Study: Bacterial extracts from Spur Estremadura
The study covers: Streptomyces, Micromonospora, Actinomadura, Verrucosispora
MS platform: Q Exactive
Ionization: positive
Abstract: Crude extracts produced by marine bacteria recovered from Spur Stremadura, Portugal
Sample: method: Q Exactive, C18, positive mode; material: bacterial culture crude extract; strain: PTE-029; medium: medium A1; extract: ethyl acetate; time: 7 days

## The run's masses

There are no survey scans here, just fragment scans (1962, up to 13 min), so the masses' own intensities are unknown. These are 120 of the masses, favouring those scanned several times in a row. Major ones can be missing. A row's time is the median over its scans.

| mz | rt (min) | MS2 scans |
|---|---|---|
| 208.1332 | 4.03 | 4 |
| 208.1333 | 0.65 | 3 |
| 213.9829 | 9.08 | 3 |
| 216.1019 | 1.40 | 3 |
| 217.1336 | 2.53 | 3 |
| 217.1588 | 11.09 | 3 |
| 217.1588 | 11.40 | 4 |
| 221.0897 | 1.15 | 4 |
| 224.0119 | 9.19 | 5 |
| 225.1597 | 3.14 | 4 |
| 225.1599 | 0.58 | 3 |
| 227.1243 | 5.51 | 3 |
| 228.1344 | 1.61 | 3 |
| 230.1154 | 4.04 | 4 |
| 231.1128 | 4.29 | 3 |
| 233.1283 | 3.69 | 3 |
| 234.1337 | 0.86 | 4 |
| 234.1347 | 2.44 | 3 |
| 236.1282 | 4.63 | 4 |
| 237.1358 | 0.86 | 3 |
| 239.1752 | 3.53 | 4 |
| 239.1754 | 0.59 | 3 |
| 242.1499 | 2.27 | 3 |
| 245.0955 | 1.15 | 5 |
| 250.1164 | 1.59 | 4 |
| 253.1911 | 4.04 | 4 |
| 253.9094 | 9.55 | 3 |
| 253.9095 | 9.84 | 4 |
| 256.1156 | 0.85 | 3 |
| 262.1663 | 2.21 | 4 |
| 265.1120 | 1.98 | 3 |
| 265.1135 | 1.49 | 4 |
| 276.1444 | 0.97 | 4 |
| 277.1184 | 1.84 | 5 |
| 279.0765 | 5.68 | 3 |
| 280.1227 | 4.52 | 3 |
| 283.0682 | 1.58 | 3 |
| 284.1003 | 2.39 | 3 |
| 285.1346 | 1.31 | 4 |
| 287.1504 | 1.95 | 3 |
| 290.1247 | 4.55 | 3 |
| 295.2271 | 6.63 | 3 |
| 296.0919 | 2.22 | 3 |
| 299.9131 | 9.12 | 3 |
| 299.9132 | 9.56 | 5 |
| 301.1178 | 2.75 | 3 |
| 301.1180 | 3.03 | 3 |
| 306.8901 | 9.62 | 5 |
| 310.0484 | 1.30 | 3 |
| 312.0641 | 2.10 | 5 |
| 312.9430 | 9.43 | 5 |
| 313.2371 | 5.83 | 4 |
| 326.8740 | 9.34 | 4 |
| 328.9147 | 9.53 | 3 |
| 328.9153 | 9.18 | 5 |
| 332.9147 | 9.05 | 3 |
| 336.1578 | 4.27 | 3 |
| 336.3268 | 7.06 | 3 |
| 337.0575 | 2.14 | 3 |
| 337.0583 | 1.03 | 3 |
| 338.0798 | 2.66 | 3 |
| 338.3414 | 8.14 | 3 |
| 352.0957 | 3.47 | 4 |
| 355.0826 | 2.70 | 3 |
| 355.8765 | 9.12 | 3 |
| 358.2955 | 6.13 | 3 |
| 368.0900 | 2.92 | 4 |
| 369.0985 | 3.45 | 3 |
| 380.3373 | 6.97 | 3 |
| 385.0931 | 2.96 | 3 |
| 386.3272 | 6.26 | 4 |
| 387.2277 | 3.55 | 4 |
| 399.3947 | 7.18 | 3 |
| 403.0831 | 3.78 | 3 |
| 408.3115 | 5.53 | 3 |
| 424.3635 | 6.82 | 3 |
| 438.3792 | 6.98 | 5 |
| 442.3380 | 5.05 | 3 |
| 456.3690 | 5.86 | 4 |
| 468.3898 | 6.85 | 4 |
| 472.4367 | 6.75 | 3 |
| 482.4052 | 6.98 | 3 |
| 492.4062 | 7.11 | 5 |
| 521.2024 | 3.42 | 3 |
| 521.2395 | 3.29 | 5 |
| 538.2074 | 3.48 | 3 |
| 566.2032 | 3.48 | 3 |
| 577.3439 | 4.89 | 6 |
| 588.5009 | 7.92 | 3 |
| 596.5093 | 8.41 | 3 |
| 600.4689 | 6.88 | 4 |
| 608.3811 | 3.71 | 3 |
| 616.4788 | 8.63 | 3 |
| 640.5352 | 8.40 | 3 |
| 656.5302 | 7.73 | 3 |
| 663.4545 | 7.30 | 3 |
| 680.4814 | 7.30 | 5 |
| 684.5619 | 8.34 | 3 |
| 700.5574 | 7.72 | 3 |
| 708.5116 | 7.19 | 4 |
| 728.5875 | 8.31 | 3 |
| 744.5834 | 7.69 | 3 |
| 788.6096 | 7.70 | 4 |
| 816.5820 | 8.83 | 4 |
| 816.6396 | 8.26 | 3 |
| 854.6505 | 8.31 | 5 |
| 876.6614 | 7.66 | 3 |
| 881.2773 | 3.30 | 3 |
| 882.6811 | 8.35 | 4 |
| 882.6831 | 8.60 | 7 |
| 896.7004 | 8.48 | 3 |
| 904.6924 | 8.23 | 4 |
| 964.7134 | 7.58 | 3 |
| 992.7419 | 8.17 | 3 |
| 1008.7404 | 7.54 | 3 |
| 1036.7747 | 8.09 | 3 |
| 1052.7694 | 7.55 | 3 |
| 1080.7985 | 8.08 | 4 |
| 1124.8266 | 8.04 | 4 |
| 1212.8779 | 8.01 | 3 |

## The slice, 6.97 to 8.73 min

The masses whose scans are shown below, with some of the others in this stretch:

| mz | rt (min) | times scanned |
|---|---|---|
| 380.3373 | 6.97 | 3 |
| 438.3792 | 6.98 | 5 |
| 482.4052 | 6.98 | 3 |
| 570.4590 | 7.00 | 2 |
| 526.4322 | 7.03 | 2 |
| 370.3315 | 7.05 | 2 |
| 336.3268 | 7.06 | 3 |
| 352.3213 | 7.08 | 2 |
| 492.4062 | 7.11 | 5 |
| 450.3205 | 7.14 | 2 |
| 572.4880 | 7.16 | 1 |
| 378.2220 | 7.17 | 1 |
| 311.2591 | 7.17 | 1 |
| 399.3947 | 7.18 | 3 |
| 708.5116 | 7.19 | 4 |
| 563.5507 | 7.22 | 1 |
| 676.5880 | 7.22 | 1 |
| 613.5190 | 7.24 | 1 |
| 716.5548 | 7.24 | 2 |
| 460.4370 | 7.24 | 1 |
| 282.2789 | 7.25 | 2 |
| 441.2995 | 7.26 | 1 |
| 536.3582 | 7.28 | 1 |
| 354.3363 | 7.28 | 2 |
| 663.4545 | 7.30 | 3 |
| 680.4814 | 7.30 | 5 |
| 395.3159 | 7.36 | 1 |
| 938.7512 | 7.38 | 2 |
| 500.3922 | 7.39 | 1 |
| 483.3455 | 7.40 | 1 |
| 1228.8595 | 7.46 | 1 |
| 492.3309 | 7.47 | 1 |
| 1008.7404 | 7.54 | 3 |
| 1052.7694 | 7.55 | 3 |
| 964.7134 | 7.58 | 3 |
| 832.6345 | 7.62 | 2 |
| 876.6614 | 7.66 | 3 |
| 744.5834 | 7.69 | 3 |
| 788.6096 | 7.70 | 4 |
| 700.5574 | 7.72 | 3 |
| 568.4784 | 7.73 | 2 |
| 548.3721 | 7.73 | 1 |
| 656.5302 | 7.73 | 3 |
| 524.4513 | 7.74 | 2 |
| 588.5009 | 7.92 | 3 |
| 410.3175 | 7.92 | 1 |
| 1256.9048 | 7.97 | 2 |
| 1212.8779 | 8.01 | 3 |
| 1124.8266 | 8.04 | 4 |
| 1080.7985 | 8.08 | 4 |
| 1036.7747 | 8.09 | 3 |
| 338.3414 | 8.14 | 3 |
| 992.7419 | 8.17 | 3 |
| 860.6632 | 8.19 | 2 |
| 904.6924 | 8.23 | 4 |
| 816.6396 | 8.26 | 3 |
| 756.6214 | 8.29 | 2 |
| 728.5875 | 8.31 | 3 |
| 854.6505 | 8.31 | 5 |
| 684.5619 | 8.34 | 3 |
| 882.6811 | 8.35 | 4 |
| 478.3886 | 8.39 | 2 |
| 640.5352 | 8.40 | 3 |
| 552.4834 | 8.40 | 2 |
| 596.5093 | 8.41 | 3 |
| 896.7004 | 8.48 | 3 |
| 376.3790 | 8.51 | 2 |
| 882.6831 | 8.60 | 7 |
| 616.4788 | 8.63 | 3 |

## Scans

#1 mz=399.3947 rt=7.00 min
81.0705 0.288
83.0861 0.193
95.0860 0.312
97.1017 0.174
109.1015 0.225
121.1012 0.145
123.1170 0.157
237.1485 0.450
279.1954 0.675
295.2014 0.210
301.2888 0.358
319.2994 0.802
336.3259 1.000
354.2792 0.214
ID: Low-mass fragments fit 123.1170 C9H15+, 121.1012 C9H13+, 109.1015 C8H13+, 97.1017 C7H13+, 95.0860 C7H11+, 83.0861 C6H11+, 81.0705 C6H9+.

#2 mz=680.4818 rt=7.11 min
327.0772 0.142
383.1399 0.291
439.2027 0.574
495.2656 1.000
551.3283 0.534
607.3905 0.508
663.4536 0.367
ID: [M+NH4]+ of C42H63O4P, probably Tris(2,4-di-tert-butylphenyl)phosphate, CC(C)(C)c1ccc(OP(=O)(Oc2ccc(C(C)(C)C)cc2C(C)(C)C)Oc2ccc(C(C)(C)C)cc2C(C)(C)C)c(C(C)(C)C)c1. Confidence 0.75.
Possible structures for C42H63O4P [M+NH4]+ (probability): Tris(2,4-di-tert-butylphenyl)phosphate, CC(C)(C)c1ccc(OP(=O)(Oc2ccc(C(C)(C)C)cc2C(C)(C)C)Oc2ccc(C(C)(C)C)cc2C(C)(C)C)c(C(C)(C)C)c1: 0.75 | not listed: 0.25
Peaks: 663.4536 = C42H64O4P+ (loss of NH3) | 607.3905 = C38H56O4P+ (loss of C4H11N) | 551.3283 = C34H48O4P+ (loss of C8H19N) | 495.2656 = C30H40O4P+ (loss of C12H27N) | 439.2027 = C26H32O4P+ | 383.1399 = C22H24O4P+ | 327.0772 = C18H16O4P+

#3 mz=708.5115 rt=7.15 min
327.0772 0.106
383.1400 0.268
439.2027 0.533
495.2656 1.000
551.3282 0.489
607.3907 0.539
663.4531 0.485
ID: Ranked ion formulas (unconfirmed): C44H71NO4P+, score 0.12. Precursor loses C2H7N to 663.4531.

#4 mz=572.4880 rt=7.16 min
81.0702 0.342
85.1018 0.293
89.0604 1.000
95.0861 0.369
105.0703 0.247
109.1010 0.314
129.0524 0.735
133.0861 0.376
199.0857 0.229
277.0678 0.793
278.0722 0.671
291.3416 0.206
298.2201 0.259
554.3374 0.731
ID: Ion formula probably C33H66NO6+.

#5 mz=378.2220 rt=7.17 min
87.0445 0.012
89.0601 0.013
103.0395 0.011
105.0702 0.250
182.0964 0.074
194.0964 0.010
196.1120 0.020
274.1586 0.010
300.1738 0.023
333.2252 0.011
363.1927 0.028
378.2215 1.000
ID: Likely formula C28H27N ([M+H]+, ion C28H28N+). Confidence 0.95.
Possible structures for C28H27N [M+H]+ (probability): 4-(1-phenylethyl)-N-[4-(1-phenylethyl)phenyl]aniline, CC(c1ccccc1)c1ccc(Nc2ccc(C(C)c3ccccc3)cc2)cc1: 0.30 | 2-(1-phenylethyl)-N-[2-(1-phenylethyl)phenyl]aniline, CC(c1ccccc1)c1ccccc1Nc1ccccc1C(C)c1ccccc1: 0.11 | 3-(1-phenylethyl)-N-[3-(1-phenylethyl)phenyl]aniline, CC(c1ccccc1)c1cccc(Nc2cccc(C(C)c3ccccc3)c2)c1: 0.06 | not listed: 0.53
Peaks: 378.2215 = precursor | 300.1738 = C22H22N+ (loss of C6H6) | 274.1586 = C20H20N+ (loss of C8H8) | 196.1120 = C14H14N+ (loss of C14H14) | 194.0964 = C14H12N+ (loss of C14H16) | 182.0964 = C13H12N+ (loss of C15H16) | 105.0702 = C8H9+

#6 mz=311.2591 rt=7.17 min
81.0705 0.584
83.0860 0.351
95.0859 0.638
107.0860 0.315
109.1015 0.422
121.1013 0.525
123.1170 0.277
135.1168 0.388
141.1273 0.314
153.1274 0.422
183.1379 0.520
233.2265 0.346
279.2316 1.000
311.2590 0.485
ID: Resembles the [M+H]+ spectrum of FA 16:1 methyl ester (m/z 269.2475); the precursor differs by +C2H2O. Ion C19H35O3+, neutral C19H34O3. The link is tentative.
Peaks: 311.2590 = precursor | 279.2316 = C18H31O2+ (loss of CH4O) | 153.1274 = C10H17O+ (loss of C9H18O2) | 135.1168 = C10H15+ (loss of C9H20O3) | 123.1170 = C9H15+ (loss of C10H20O3) | 121.1013 = C9H13+ (loss of C10H22O3) | 109.1015 = C8H13+ | 107.0860 = C8H11+ | 95.0859 = C7H11+ | 83.0860 = C6H11+ | 81.0705 = C6H9+

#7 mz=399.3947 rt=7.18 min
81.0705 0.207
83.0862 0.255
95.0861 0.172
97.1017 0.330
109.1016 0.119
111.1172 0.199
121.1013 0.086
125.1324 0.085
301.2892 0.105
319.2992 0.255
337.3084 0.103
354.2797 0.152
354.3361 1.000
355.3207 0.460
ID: Precursor loses C2H7N to 354.3361. Low-mass fragments fit 125.1324 C9H17+, 121.1013 C9H13+, 111.1172 C8H15+, 109.1016 C8H13+, 97.1017 C7H13+, 95.0861 C7H11+, 83.0862 C6H11+, 81.0705 C6H9+.

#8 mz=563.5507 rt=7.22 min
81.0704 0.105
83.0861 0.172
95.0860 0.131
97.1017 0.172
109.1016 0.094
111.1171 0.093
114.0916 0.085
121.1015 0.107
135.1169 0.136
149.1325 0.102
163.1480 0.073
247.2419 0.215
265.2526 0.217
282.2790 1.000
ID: Composition C36H71N2O2+; not identified further. Confidence 1.00.
Peaks: 282.2790 = C18H36NO+ | 265.2526 = C18H33O+ | 247.2419 = C18H31+ | 163.1480 = C12H19+ | 149.1325 = C11H17+ | 135.1169 = C10H15+ | 121.1015 = C9H13+ | 114.0916 = C6H12NO+ | 111.1171 = C8H15+ | 109.1016 = C8H13+ | 97.1017 = C7H13+ | 95.0860 = C7H11+ | 83.0861 = C6H11+ | 81.0704 = C6H9+

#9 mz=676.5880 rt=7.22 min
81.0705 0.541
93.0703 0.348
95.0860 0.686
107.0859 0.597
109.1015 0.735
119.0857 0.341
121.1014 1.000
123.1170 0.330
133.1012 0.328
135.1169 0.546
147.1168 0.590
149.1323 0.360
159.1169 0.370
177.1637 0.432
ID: Ion formula probably C42H78NO5+. Confidence 0.69.
Peaks: 177.1637 = C13H21+ | 159.1169 = C12H15+ | 149.1323 = C11H17+ | 147.1168 = C11H15+ | 135.1169 = C10H15+ | 133.1012 = C10H13+ | 123.1170 = C9H15+ | 121.1014 = C9H13+ | 119.0857 = C9H11+ | 109.1015 = C8H13+ | 107.0859 = C8H11+ | 95.0860 = C7H11+ | 93.0703 = C7H9+ | 81.0705 = C6H9+

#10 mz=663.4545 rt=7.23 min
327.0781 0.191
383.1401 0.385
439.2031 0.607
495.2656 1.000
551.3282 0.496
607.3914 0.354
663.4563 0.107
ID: Appears at about the same time as scan 2, and the two masses fit one molecule, C42H63O4P, as [M+NH4]+ there and [M+H]+ here. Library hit: Tris(2,4-di-tert-butylphenyl)phosphate; C42H63O4P; [M+H]+; CC(C)(C)c1ccc(OP(=O)(Oc2ccc(C(C)(C)C)cc2C(C)(C)C)Oc2ccc(C(C)(C)C)cc2C(C)(C)C)c(C(C)(C)C)c1. No standard was run, so an isomer is possible.
Peaks: 663.4563 = precursor | 607.3914 = C38H56O4P+ (loss of C4H8) | 551.3282 = C34H48O4P+ (loss of C8H16) | 495.2656 = C30H40O4P+ (loss of C12H24) | 439.2031 = C26H32O4P+ | 383.1401 = C22H24O4P+

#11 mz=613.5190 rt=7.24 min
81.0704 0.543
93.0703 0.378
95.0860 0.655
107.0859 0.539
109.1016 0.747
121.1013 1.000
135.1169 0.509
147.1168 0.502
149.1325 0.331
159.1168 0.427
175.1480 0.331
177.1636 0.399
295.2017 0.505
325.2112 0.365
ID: Ranked ion formulas (unconfirmed): C40H69O4+, score 0.79. The first would be C40H68O4 as [M+H]+. Under C40H69O4+: assigned product ions: 177.1636 C13H21+, 175.1480 C13H19+, 159.1168 C12H15+, 149.1325 C11H17+, 147.1168 C11H15+, 135.1169 C10H15+, 121.1013 C9H13+, 109.1016 C8H13+, 107.0859 C8H11+, 95.0860 C7H11+, 93.0703 C7H9+, 81.0704 C6H9+.

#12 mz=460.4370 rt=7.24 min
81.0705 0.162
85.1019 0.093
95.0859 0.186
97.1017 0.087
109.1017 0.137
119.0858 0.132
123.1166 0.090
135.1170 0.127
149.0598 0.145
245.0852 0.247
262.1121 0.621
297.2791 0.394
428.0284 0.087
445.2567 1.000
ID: Low-mass fragments fit 135.1170 C10H15+, 123.1166 C9H15+, 119.0858 C9H11+, 109.1017 C8H13+, 97.1017 C7H13+, 95.0859 C7H11+, 85.1019 C6H13+, 81.0705 C6H9+.

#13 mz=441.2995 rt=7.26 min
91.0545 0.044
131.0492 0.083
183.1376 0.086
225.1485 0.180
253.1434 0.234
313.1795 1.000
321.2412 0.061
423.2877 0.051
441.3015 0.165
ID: Ion formula probably C28H41O4+. Confidence 0.90.
Peaks: 441.3015 = precursor | 423.2877 = C28H39O3+ (loss of H2O) | 321.2412 = C20H33O3+ (loss of C8H8O) | 313.1795 = C20H25O3+ (loss of C8H16O) | 253.1434 = C14H21O4+ (loss of C14H20) | 225.1485 = C13H21O3+ | 183.1376 = C11H19O2+ | 131.0492 = C9H7O+ | 91.0545 = C7H7+

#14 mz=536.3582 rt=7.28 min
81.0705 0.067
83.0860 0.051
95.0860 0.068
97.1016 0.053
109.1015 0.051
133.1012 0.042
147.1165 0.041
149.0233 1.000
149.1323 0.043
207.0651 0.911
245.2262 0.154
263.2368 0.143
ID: Likely formula C30H46O7 ([M+NH4]+, ion C30H50NO7+). Confidence 0.92.
Peaks: 263.2368 = C18H31O+ | 245.2262 = C18H29+ | 207.0651 = C11H11O4+ | 149.1323 = C11H17+ | 149.0233 = C8H5O3+ | 147.1165 = C11H15+ | 133.1012 = C10H13+ | 109.1015 = C8H13+ | 97.1016 = C7H13+ | 95.0860 = C7H11+ | 83.0860 = C6H11+ | 81.0705 = C6H9+

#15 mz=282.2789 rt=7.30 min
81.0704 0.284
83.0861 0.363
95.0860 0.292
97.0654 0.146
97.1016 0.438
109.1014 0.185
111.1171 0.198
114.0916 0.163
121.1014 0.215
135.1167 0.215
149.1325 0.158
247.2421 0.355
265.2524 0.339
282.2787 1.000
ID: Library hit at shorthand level: FA 18:1 amide | C18H35NO | [M+H]+. The chain is known only by its carbons and double bonds.
Peaks: 282.2787 = precursor | 265.2524 = C18H33O+ (loss of NH3) | 247.2421 = C18H31+ (loss of H2O + NH3) | 149.1325 = C11H17+ | 135.1167 = C10H15+ | 121.1014 = C9H13+ | 114.0916 = C6H12NO+ (loss of C12H24) | 111.1171 = C8H15+ (loss of C10H21NO) | 109.1014 = C8H13+ (loss of C10H23NO) | 97.1016 = C7H13+ (loss of C11H23NO) | 97.0654 = C6H9O+ (loss of C12H27N) | 95.0860 = C7H11+ (loss of C11H25NO) | 83.0861 = C6H11+ (loss of C12H25NO) | 81.0704 = C6H9+

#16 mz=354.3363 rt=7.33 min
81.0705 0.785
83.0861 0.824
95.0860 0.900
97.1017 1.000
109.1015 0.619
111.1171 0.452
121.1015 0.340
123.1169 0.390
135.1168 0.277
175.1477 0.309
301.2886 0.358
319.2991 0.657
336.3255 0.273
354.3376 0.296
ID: Composition C22H44NO2+; not identified further. Confidence 0.96.
Peaks: 354.3376 = precursor | 336.3255 = C22H42NO+ (loss of H2O) | 319.2991 = C22H39O+ (loss of H2O + NH3) | 301.2886 = C22H37+ (loss of 2 H2O + NH3) | 175.1477 = C13H19+ | 135.1168 = C10H15+ | 123.1169 = C9H15+ | 121.1015 = C9H13+ | 111.1171 = C8H15+ | 109.1015 = C8H13+ | 97.1017 = C7H13+ | 95.0860 = C7H11+ | 83.0861 = C6H11+ | 81.0705 = C6H9+

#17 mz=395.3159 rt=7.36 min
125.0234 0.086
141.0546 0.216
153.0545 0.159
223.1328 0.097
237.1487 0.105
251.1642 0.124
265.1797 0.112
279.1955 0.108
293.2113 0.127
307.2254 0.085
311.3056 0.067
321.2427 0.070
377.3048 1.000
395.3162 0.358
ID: Likely formula C24H42O4 ([M+H]+, ion C24H43O4+). Confidence 0.92.
Possible structures for C24H42O4 [M+H]+ (probability): Cc1c(O)cc(CCCCCCCCCCCCCCCCCCO)oc1=O (in silico): 0.13 | not listed: 0.87
Peaks: 395.3162 = precursor | 377.3048 = C24H41O3+ (loss of H2O) | 321.2427 = C20H33O3+ (loss of C4H10O) | 307.2254 = C19H31O3+ (loss of C5H12O) | 293.2113 = C18H29O3+ (loss of C6H14O) | 279.1955 = C17H27O3+ (loss of C7H16O) | 265.1797 = C16H25O3+ (loss of C8H18O) | 251.1642 = C15H23O3+ (loss of C9H20O) | 237.1487 = C14H21O3+ (loss of C10H22O) | 223.1328 = C13H19O3+ (loss of C11H24O) | 153.0545 = C8H9O3+ | 141.0546 = C7H9O3+ | 125.0234 = C6H5O3+

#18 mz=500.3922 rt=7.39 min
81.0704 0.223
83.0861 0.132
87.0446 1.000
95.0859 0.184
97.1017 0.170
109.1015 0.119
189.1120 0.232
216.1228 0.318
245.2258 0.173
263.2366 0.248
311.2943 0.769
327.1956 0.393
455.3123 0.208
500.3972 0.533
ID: Low-mass fragments fit 109.1015 C8H13+, 97.1017 C7H13+, 95.0859 C7H11+, 87.0446 C4H7O2+, 83.0861 C6H11+, 81.0704 C6H9+.

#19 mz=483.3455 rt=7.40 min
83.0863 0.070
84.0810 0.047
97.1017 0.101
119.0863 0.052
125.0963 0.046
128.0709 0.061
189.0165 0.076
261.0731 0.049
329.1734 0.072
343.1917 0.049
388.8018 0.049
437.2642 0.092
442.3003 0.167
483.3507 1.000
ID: Low-mass fragments fit 128.0709 C6H10NO2+, 125.0963 C8H13O+, 119.0863 C9H11+, 97.1017 C7H13+, 84.0810 C5H10N+, 83.0863 C6H11+.

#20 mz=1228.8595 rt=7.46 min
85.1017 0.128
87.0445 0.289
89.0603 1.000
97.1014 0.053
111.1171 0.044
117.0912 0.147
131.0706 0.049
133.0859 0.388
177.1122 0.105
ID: Low-mass fragments fit 117.0912 C6H13O2+, 97.1014 C7H13+, 89.0603 C4H9O2+, 87.0445 C4H7O2+, 85.1017 C6H13+.

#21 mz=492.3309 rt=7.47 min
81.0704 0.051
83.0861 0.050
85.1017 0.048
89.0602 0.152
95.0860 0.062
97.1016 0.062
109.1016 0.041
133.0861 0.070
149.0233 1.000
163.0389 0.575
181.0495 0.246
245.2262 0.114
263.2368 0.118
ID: Likely formula C28H42O6 ([M+NH4]+, ion C28H46NO6+). Confidence 0.98.
Peaks: 263.2368 = C18H31O+ | 245.2262 = C18H29+ | 181.0495 = C9H9O4+ | 163.0389 = C9H7O3+ | 149.0233 = C8H5O3+ | 109.1016 = C8H13+ | 97.1016 = C7H13+ | 95.0860 = C7H11+ | 85.1017 = C6H13+ | 83.0861 = C6H11+ | 81.0704 = C6H9+

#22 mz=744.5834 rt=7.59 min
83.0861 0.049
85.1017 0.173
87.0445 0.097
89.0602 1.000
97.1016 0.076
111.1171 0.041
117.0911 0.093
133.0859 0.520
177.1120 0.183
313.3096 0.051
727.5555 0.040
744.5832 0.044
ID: Likely formula C38H78O12 ([M+NH4]+, ion C38H82NO12+). Confidence 0.97.
Possible structures for C38H78O12 [M+NH4]+ (probability): CCCCCCCCCCCCCCCCOCCOCCOCCOCCOCCOCCOCCOCCOCCOCCOCCO: 0.44 | not listed: 0.56
Peaks: 744.5832 = precursor | 727.5555 = C38H79O12+ (loss of NH3) | 313.3096 = C20H41O2+ | 177.1120 = C8H17O4+ | 133.0859 = C6H13O3+ | 117.0911 = C6H13O2+ | 111.1171 = C8H15+ | 97.1016 = C7H13+ | 89.0602 = C4H9O2+ | 87.0445 = C4H7O2+ | 85.1017 = C6H13+ | 83.0861 = C6H11+

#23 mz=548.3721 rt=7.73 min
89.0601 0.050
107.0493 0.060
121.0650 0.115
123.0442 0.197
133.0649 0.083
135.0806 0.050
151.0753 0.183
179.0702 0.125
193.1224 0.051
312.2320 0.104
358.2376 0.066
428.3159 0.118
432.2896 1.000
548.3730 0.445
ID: Ranked ion formulas (unconfirmed): C35H50NO4+, score 0.50. Low-mass fragments fit 123.0442 C7H7O2+, 121.0650 C8H9O+, 107.0493 C7H7O+, 89.0601 C4H9O2+.

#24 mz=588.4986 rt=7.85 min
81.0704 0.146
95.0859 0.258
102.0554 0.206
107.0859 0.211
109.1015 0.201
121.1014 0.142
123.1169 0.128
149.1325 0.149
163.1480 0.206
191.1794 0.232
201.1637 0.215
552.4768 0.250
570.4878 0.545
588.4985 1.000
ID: Likely formula C37H65NO4 ([M+H]+, ion C37H66NO4+). Confidence 0.88. Class: Prenol lipids.
Possible structures for C37H65NO4 [M+H]+ (probability): CC(=O)NCC(O)C(O)C(O)CCC(C)C1CCC2(C)C1CCC1(C)C2CCC2C3(C)CCCC(C)(C)C3CCC21C (in silico): 0.15 | CC(=O)OC(CN)C(O)C(O)CCC(C)C1CCC2(C)C1CCC1(C)C2CCC2C3(C)CCCC(C)(C)C3CCC21C: 0.07 | not listed: 0.78
Peaks: 588.4985 = precursor | 570.4878 = C37H64NO3+ (loss of H2O) | 552.4768 = C37H62NO2+ (loss of 2 H2O) | 201.1637 = C15H21+ | 191.1794 = C14H23+ | 163.1480 = C12H19+ | 149.1325 = C11H17+ | 123.1169 = C9H15+ | 121.1014 = C9H13+ | 109.1015 = C8H13+ | 107.0859 = C8H11+ | 102.0554 = C4H8NO2+ | 95.0859 = C7H11+ | 81.0704 = C6H9+

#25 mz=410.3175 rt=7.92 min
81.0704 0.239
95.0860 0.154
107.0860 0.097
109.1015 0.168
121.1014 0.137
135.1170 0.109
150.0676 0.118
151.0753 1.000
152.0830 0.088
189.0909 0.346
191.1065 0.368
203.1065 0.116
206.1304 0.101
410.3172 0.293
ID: Formula only (level 4): ion C28H42O2+; adduct uncertain.
Peaks: 410.3172 = precursor | 206.1304 = C13H18O2+• | 203.1065 = C13H15O2+ | 191.1065 = C12H15O2+ | 189.0909 = C12H13O2+ | 151.0753 = C9H11O2+ | 150.0676 = C9H10O2+• | 135.1170 = C10H15+ | 121.1014 = C9H13+ | 109.1015 = C8H13+ | 107.0860 = C8H11+ | 95.0860 = C7H11+ | 81.0704 = C6H9+

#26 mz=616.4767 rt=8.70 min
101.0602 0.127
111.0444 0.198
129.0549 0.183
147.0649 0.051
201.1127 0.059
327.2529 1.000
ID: Likely formula C34H62O8 ([M+NH4]+, ion C34H66NO8+). Confidence 0.98.
Peaks: 327.2529 = C19H35O4+ | 201.1127 = C10H17O4+ | 147.0649 = C6H11O4+ | 129.0549 = C6H9O3+ | 111.0444 = C6H7O2+ | 101.0602 = C5H9O2+

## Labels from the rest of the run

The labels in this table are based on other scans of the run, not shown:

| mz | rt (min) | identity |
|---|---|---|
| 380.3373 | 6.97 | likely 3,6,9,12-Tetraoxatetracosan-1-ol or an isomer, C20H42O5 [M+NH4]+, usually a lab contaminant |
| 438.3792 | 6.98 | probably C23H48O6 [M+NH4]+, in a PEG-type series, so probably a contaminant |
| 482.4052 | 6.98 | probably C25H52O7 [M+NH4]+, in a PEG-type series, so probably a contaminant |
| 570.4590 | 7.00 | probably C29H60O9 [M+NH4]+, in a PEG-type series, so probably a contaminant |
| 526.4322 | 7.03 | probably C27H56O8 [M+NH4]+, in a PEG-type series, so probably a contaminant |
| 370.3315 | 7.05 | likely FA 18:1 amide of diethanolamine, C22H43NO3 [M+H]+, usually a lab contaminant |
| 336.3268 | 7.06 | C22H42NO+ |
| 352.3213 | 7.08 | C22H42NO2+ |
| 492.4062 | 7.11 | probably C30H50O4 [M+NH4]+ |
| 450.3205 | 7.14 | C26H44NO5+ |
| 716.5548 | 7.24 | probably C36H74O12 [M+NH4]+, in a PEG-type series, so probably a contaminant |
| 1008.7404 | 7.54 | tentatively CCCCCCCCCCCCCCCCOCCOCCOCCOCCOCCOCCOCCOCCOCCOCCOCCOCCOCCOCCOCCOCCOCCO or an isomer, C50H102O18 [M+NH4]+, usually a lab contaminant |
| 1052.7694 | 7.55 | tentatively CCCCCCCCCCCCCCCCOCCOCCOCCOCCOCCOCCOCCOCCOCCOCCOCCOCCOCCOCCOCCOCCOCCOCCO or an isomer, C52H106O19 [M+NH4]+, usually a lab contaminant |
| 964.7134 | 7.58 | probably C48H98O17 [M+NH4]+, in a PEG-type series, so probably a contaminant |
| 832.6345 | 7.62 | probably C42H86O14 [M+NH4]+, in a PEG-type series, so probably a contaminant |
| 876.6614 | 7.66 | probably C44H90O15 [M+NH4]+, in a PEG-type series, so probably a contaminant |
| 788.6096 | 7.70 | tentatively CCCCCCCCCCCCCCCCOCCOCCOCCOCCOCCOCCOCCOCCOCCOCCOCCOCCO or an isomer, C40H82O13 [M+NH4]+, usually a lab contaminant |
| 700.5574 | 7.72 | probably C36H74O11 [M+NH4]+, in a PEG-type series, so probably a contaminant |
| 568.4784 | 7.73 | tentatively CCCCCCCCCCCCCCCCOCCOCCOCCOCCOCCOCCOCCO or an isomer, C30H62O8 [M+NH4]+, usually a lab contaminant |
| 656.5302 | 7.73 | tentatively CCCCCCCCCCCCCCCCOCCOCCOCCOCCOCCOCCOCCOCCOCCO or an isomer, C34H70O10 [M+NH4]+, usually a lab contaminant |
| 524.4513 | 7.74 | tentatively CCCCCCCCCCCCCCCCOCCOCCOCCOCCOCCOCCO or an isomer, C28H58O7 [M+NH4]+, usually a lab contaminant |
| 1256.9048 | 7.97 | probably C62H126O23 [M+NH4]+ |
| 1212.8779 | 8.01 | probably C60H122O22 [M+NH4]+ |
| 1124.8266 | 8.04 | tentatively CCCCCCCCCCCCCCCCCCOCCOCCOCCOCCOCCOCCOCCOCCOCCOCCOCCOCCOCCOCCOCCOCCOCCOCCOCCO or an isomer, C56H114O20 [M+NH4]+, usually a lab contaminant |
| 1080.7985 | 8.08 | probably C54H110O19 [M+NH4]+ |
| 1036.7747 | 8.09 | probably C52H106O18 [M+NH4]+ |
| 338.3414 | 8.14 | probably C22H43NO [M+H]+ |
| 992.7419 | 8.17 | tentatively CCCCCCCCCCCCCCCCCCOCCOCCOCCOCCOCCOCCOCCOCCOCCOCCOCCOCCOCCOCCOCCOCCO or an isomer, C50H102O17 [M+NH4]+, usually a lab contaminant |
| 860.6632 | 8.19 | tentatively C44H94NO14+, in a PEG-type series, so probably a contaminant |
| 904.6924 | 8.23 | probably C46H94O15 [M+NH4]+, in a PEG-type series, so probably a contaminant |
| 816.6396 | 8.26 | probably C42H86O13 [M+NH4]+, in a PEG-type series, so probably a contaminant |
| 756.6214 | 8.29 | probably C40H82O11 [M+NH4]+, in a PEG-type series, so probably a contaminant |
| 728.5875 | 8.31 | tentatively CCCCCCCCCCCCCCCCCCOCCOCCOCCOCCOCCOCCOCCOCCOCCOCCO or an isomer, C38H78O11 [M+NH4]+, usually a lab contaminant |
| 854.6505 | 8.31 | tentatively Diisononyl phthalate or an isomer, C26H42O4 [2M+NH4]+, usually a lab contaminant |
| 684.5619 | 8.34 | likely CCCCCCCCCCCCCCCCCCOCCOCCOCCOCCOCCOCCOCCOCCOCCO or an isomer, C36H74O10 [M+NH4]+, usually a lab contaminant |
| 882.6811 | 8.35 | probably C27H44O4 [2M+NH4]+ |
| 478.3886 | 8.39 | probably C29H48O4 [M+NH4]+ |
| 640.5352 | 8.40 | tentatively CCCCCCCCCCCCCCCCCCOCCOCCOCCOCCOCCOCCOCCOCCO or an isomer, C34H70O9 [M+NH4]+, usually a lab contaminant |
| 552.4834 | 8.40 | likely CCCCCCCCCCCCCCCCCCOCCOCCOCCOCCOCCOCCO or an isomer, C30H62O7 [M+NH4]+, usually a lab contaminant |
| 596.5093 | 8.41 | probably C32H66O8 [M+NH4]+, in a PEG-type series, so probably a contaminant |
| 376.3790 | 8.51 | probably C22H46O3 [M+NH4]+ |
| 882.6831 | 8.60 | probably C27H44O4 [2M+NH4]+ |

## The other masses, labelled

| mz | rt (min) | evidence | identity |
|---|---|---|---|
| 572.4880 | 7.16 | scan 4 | tentatively C33H66NO6+ |
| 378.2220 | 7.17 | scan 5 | probably C28H27N [M+H]+ |
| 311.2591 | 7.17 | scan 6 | probably C19H34O3 [M+H]+ |
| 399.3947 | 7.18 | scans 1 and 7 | unlabelled |
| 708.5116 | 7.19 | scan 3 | unlabelled |
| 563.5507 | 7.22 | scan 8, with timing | probably [2M+H]+ of the molecule that gives 282.2789 (putatively FA 18:1 amide), usually a lab contaminant |
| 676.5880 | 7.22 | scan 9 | tentatively C42H78NO5+ |
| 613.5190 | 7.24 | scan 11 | unlabelled |
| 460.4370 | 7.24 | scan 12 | unlabelled |
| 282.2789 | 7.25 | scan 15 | putatively FA 18:1 amide, C18H35NO [M+H]+, usually a lab contaminant |
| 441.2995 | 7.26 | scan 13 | tentatively C28H41O4+ |
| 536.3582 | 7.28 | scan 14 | probably C30H46O7 [M+NH4]+ |
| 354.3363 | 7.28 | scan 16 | C22H44NO2+ |
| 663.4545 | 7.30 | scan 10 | putatively Tris(2,4-di-tert-butylphenyl)phosphate, C42H63O4P [M+H]+, usually a lab contaminant |
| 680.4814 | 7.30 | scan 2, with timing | probably [M+NH4]+ of the molecule that gives 663.4545 (putatively Tris(2,4-di-tert-butylphenyl)phosphate), usually a lab contaminant |
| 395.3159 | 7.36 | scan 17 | probably C24H42O4 [M+H]+ |
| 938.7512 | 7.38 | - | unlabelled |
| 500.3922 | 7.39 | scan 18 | unlabelled |
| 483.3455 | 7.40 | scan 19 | unlabelled |
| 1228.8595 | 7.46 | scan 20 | unlabelled |
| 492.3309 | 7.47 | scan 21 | probably C28H42O6 [M+NH4]+ |
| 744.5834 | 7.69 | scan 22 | probably C38H78O12 [M+NH4]+, in a PEG-type series, so probably a contaminant |
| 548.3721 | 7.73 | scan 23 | unlabelled |
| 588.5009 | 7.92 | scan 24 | probably C37H65NO4 [M+H]+ |
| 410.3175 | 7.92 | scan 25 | C28H42O2+ |
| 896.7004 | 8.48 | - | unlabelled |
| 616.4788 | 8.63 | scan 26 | probably C34H62O8 [M+NH4]+ |

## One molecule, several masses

- At 7.25 min, 2 masses probably come from one molecule, putatively FA 18:1 amide (C18H35NO), usually a lab contaminant: 282.2789 [M+H]+ and 563.5507 [2M+H]+.
- At 7.30 min, 2 masses probably come from one molecule, putatively Tris(2,4-di-tert-butylphenyl)phosphate (C42H63O4P), usually a lab contaminant: 663.4545 [M+H]+ and 680.4814 [M+NH4]+.